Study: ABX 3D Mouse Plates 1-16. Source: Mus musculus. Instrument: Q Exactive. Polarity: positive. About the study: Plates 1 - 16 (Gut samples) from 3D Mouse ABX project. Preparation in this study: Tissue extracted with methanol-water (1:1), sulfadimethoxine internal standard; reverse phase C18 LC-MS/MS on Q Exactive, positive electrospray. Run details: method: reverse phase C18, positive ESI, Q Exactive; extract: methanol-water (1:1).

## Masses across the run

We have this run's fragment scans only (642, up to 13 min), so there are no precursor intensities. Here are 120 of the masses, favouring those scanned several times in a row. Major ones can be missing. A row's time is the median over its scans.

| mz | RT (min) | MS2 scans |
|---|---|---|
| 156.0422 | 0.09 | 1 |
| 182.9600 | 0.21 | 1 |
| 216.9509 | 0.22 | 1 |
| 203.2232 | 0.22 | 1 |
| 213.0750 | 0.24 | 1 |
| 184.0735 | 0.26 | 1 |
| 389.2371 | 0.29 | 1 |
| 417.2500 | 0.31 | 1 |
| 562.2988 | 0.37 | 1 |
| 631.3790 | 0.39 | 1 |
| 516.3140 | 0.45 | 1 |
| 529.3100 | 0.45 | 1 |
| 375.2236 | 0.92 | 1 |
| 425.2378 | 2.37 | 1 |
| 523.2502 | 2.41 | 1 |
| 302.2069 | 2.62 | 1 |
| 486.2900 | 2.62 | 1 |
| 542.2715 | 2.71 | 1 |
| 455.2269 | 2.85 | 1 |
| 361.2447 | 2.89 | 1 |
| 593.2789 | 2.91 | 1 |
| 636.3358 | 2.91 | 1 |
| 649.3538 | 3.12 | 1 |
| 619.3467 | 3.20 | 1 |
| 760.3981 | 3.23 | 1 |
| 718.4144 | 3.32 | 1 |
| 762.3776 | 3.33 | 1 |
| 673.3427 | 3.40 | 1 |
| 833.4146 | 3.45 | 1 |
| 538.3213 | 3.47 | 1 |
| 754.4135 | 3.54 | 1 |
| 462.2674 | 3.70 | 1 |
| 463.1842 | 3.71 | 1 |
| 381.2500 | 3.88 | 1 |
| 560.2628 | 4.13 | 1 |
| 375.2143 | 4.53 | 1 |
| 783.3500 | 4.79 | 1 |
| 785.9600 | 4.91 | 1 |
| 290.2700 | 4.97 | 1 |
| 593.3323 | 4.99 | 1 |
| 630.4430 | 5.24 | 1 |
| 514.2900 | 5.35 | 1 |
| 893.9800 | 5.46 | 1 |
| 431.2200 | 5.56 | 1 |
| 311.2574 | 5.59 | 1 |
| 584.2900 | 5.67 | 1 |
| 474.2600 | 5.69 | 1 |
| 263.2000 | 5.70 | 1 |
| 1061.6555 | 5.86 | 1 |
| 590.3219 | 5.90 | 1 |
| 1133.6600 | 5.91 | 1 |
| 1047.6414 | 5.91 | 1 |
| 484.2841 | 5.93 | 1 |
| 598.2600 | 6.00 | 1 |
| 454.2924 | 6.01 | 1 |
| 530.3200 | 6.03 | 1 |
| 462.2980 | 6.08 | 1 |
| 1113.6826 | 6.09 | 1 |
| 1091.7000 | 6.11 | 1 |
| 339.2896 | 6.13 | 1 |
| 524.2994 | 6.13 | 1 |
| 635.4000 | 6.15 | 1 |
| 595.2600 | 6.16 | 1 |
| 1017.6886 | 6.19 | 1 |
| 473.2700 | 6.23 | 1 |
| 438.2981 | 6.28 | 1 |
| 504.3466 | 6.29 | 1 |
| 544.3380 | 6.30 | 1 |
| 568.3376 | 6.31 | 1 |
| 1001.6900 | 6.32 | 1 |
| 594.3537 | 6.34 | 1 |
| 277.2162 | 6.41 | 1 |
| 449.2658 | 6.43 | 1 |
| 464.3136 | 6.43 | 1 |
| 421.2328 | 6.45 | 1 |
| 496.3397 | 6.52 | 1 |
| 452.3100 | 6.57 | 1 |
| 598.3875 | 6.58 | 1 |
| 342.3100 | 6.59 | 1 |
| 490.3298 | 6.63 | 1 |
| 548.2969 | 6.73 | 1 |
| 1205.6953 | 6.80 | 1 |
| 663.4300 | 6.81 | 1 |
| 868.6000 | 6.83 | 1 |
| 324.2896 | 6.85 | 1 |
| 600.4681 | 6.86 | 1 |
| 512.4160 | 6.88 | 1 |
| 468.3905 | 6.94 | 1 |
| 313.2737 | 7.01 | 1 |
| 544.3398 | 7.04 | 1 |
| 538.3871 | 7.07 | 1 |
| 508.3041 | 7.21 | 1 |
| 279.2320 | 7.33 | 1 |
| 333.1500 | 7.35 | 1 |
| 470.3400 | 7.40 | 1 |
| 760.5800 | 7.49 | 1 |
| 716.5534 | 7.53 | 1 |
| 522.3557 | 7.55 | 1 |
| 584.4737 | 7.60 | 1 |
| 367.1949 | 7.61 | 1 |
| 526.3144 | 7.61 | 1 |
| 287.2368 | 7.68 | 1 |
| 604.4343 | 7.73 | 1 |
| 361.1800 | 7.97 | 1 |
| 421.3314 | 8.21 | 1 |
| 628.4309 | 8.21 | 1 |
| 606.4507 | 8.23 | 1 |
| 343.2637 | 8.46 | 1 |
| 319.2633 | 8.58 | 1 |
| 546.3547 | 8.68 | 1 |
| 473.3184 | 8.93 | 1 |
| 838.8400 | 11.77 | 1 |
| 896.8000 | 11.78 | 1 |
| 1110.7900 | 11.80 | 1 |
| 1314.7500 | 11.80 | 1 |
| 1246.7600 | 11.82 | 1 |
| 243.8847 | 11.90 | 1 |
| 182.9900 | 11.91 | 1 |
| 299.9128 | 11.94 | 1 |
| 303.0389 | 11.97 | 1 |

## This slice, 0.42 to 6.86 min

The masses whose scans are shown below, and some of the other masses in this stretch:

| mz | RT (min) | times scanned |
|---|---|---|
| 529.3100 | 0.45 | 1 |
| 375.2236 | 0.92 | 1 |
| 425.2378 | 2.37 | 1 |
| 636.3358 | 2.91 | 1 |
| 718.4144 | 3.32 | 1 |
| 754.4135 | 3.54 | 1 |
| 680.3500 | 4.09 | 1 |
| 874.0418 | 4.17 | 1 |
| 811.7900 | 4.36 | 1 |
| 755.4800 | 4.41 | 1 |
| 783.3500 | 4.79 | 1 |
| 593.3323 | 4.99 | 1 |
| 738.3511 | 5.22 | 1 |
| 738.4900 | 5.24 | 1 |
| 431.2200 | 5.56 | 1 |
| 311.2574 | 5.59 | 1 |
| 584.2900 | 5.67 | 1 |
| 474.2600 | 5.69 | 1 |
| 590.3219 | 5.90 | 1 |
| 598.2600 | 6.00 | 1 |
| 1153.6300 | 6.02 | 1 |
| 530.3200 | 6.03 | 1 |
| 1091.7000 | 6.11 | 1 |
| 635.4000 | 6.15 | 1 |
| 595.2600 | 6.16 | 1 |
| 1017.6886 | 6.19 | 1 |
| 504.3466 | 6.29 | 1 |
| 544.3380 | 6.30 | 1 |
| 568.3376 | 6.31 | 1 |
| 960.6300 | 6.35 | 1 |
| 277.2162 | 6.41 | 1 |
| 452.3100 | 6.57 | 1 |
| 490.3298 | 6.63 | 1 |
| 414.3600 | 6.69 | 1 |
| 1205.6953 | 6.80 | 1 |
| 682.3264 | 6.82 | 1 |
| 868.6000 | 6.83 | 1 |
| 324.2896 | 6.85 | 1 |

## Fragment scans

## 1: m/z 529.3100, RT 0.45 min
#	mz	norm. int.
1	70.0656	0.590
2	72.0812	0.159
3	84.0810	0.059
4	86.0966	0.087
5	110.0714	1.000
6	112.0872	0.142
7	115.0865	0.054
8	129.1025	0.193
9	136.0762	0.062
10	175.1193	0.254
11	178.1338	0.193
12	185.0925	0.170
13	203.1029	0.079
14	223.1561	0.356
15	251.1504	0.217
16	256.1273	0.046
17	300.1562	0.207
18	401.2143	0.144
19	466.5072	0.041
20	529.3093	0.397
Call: Ion C22H41N8O7+, likely [M+H]+ of C22H40N8O7; structure open. Estimated probability 0.84. Class: Polypeptides.
Ranked candidates for C22H40N8O7 [M+H]+: N=C(N)NCCCC(NC(=O)C(CCC(=O)O)NC(=O)C1CCCN1)C(=O)NC(CCCCN)C(=O)O (in silico) 7%; N=C(N)NCCCC(N)C(=O)N1CCCC1C(=O)NC(CCC(=O)O)C(=O)NC(CCCCN)C(=O)O (in silico) 3%; N=C(N)NCCCC(NC(=O)C(CCC(=O)O)NC(=O)C1CCCN1C(=O)C(N)CCCCN)C(=O)O (in silico) 3%; none of these 87%
Peak formulas, by exact mass: 529.3093 C22H41N8O7+ precursor; 401.2143 C16H29N6O6+; 300.1562 C13H22N3O5+; 223.1561 C11H19N4O+; 203.1029 C8H15N2O4+; 185.0925 C8H13N2O3+; 178.1338 C10H16N3+; 175.1193 C6H15N4O2+; 136.0762 C8H10NO+; 129.1025 C6H13N2O+; 115.0865 C5H11N2O+; 112.0872 C5H10N3+; 110.0714 C5H8N3+; 86.0966 C5H12N+; 84.0810 C5H10N+; 72.0812 C4H10N+; 70.0656 C4H8N+

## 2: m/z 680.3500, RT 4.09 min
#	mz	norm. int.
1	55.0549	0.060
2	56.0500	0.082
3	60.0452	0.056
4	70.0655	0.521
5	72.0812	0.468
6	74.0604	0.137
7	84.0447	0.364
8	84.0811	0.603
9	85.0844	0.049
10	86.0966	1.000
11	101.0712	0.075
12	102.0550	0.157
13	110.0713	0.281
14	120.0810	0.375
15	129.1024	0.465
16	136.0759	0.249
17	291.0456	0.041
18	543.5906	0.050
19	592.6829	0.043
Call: Ion formula probably C32H50N5O11+. Another ion of the same compound would help confirm this. Estimated probability 0.81.
Peak formulas, by exact mass: 136.0759 C8H10NO+; 129.1024 C6H13N2O+; 120.0810 C8H10N+; 110.0713 C5H8N3+; 102.0550 C4H8NO2+; 101.0712 C4H9N2O+; 86.0966 C5H12N+; 84.0811 C5H10N+; 84.0447 C4H6NO+; 74.0604 C3H8NO+; 72.0812 C4H10N+; 70.0655 C4H8N+; 60.0452 C2H6NO+; 56.0500 C3H6N+; 55.0549 C4H7+

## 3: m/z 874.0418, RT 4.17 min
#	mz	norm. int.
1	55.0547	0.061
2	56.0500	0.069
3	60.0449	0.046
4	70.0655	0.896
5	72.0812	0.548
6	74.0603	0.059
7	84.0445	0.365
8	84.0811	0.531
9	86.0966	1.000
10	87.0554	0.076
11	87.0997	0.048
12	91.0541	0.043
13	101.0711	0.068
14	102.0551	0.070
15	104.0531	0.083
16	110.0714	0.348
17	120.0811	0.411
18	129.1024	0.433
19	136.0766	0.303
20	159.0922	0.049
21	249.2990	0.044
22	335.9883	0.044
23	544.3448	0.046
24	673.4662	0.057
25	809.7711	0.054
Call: Fragments with one fitting formula: 129.1024 C6H13N2O+, 120.0811 C8H10N+, 110.0714 C5H8N3+, 102.0551 C4H8NO2+, 101.0711 C4H9N2O+, 87.0554 C3H7N2O+, 86.0966 C5H12N+, 84.0811 C5H10N+, 84.0445 C4H6NO+, 74.0603 C3H8NO+, 72.0812 C4H10N+, 70.0655 C4H8N+, 56.0500 C3H6N+, 55.0547 C4H7+.

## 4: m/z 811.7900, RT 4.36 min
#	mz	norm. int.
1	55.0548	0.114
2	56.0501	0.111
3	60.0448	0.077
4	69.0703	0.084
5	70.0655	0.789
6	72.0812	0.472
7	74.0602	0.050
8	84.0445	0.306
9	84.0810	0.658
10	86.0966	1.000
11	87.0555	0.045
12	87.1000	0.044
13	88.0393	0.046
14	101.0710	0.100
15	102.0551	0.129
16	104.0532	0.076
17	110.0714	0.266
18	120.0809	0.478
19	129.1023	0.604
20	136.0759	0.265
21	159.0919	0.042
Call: Fragments with one fitting formula: 136.0759 C8H10NO+, 129.1023 C6H13N2O+, 120.0809 C8H10N+, 110.0714 C5H8N3+, 102.0551 C4H8NO2+, 101.0710 C4H9N2O+, 86.0966 C5H12N+, 84.0810 C5H10N+, 84.0445 C4H6NO+, 72.0812 C4H10N+, 70.0655 C4H8N+, 69.0703 C5H9+, 60.0448 C2H6NO+, 56.0501 C3H6N+, 55.0548 C4H7+.

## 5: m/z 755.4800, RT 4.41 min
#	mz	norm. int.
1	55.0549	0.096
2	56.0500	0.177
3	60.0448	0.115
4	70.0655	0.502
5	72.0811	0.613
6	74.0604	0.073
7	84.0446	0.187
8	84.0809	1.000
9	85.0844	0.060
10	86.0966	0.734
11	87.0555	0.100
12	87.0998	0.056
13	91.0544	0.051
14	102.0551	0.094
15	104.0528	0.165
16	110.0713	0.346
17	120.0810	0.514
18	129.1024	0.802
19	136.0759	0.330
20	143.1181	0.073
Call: Fragments with one fitting formula: 143.1181 C7H15N2O+, 136.0759 C8H10NO+, 129.1024 C6H13N2O+, 120.0810 C8H10N+, 110.0713 C5H8N3+, 102.0551 C4H8NO2+, 91.0544 C7H7+, 87.0555 C3H7N2O+, 86.0966 C5H12N+, 84.0809 C5H10N+, 84.0446 C4H6NO+, 74.0604 C3H8NO+, 72.0811 C4H10N+, 70.0655 C4H8N+, 60.0448 C2H6NO+, 56.0500 C3H6N+, 55.0549 C4H7+. Formula candidates: C38H67N4O11+ 0.14.

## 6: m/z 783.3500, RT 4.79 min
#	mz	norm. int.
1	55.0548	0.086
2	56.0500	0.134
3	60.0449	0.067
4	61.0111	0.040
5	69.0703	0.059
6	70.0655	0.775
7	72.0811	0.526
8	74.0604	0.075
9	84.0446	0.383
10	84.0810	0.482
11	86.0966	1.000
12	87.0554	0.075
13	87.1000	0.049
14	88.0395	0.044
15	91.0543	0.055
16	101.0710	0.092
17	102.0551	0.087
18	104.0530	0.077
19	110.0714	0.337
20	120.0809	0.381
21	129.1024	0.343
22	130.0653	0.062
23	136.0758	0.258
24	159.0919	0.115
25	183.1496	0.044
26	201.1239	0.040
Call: Fragments with one fitting formula: 159.0919 C10H11N2+, 136.0758 C8H10NO+, 130.0653 C9H8N+, 129.1024 C6H13N2O+, 120.0809 C8H10N+, 110.0714 C5H8N3+, 102.0551 C4H8NO2+, 101.0710 C4H9N2O+, 91.0543 C7H7+, 87.0554 C3H7N2O+, 86.0966 C5H12N+, 84.0810 C5H10N+, 84.0446 C4H6NO+, 74.0604 C3H8NO+, 72.0811 C4H10N+, 70.0655 C4H8N+, 69.0703 C5H9+, 60.0449 C2H6NO+, 56.0500 C3H6N+, 55.0548 C4H7+.

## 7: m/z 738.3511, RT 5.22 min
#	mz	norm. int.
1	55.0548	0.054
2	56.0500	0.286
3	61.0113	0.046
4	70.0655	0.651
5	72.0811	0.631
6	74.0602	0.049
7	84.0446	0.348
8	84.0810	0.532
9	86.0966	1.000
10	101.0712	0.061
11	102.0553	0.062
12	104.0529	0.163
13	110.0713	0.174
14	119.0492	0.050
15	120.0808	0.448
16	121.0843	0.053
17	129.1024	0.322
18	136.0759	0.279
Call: Fragments with one fitting formula: 136.0759 C8H10NO+, 129.1024 C6H13N2O+, 120.0808 C8H10N+, 110.0713 C5H8N3+, 102.0553 C4H8NO2+, 101.0712 C4H9N2O+, 86.0966 C5H12N+, 84.0810 C5H10N+, 84.0446 C4H6NO+, 72.0811 C4H10N+, 70.0655 C4H8N+, 56.0500 C3H6N+, 55.0548 C4H7+.

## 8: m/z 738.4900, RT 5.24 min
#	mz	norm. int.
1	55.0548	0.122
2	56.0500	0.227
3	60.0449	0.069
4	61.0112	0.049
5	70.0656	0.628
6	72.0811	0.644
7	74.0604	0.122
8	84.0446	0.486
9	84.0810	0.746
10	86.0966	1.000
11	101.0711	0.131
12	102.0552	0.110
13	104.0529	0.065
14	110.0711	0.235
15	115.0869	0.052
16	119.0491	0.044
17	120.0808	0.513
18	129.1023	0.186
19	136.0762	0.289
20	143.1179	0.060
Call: Fragments with one fitting formula: 143.1179 C7H15N2O+, 136.0762 C8H10NO+, 129.1023 C6H13N2O+, 120.0808 C8H10N+, 115.0869 C5H11N2O+, 110.0711 C5H8N3+, 102.0552 C4H8NO2+, 101.0711 C4H9N2O+, 86.0966 C5H12N+, 84.0810 C5H10N+, 84.0446 C4H6NO+, 74.0604 C3H8NO+, 72.0811 C4H10N+, 70.0656 C4H8N+, 60.0449 C2H6NO+, 56.0500 C3H6N+, 55.0548 C4H7+. Formula candidates: C39H68N3O10+ 0.11.

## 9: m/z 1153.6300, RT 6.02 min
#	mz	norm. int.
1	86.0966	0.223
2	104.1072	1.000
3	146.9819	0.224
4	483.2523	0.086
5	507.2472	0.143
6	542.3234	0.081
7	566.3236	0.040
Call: Fragments with one fitting formula: 104.1072 C5H14NO+, 86.0966 C5H12N+.

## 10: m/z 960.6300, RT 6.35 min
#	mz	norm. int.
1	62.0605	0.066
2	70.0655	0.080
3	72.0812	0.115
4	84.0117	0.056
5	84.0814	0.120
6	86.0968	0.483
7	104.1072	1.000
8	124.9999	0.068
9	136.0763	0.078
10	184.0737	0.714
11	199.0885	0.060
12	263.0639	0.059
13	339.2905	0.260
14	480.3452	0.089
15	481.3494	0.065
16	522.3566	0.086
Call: Fragments with one fitting formula: 136.0763 C8H10NO+, 104.1072 C5H14NO+, 86.0968 C5H12N+, 84.0814 C5H10N+, 72.0812 C4H10N+, 70.0655 C4H8N+, 62.0605 C2H8NO+.

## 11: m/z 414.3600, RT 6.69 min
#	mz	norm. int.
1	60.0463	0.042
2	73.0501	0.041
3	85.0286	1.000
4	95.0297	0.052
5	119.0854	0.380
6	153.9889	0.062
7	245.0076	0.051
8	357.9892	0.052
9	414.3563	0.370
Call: Ion formula probably C24H48NO4+. A better scan would help confirm this. Estimated probability 0.63.
Peak formulas, by exact mass: 414.3563 C24H48NO4+ precursor; 119.0854 C9H11+; 85.0286 C4H5O2+

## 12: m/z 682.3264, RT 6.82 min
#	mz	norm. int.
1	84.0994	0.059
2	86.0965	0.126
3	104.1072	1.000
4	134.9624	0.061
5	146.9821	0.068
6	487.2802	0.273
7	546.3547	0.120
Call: Fragments with one fitting formula: 104.1072 C5H14NO+, 86.0965 C5H12N+.

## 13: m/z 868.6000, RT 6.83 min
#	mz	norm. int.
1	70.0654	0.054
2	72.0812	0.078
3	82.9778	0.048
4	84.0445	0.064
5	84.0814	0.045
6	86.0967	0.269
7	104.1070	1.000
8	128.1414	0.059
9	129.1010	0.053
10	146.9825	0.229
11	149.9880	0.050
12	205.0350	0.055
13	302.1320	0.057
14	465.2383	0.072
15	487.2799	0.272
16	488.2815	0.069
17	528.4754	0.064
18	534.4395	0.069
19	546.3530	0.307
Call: Fragments with one fitting formula: 104.1070 C5H14NO+, 86.0967 C5H12N+, 84.0445 C4H6NO+, 72.0812 C4H10N+, 70.0654 C4H8N+.

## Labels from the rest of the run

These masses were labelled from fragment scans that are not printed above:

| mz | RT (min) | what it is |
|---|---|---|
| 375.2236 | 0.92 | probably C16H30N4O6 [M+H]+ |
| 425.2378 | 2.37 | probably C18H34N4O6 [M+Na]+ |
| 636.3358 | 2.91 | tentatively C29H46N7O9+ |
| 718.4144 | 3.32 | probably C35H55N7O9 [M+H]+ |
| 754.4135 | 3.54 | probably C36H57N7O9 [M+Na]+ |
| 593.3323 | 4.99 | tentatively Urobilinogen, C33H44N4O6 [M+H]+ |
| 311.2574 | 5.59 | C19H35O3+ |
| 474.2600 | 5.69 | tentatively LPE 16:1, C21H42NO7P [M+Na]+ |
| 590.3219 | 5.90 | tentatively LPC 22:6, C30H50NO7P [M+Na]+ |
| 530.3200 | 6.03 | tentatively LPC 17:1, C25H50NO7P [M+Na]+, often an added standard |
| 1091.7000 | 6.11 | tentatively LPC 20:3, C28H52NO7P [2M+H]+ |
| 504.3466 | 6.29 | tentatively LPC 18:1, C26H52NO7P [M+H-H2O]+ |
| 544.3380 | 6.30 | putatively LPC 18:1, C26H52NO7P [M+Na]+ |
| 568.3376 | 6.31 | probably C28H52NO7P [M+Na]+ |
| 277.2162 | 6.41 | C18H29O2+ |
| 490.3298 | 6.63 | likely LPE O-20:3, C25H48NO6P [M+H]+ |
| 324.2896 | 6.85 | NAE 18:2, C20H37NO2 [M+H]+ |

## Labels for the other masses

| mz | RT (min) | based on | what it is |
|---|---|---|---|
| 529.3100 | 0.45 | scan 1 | probably C22H40N8O7 [M+H]+ |
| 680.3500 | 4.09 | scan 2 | tentatively C32H50N5O11+ |
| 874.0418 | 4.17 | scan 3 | unassigned |
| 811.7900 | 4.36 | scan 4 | unassigned |
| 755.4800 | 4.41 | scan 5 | unassigned |
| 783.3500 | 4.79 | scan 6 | unassigned |
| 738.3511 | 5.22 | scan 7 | unassigned |
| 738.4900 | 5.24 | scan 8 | unassigned |
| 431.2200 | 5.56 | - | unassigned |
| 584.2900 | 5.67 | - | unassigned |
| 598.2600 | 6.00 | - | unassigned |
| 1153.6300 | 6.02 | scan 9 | unassigned |
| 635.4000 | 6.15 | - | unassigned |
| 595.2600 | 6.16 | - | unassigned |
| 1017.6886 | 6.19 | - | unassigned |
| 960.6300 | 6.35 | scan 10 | unassigned |
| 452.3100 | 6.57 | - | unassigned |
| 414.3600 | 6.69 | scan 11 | tentatively C24H48NO4+ |
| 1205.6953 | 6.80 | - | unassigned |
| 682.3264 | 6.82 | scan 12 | unassigned |
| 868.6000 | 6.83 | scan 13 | unassigned |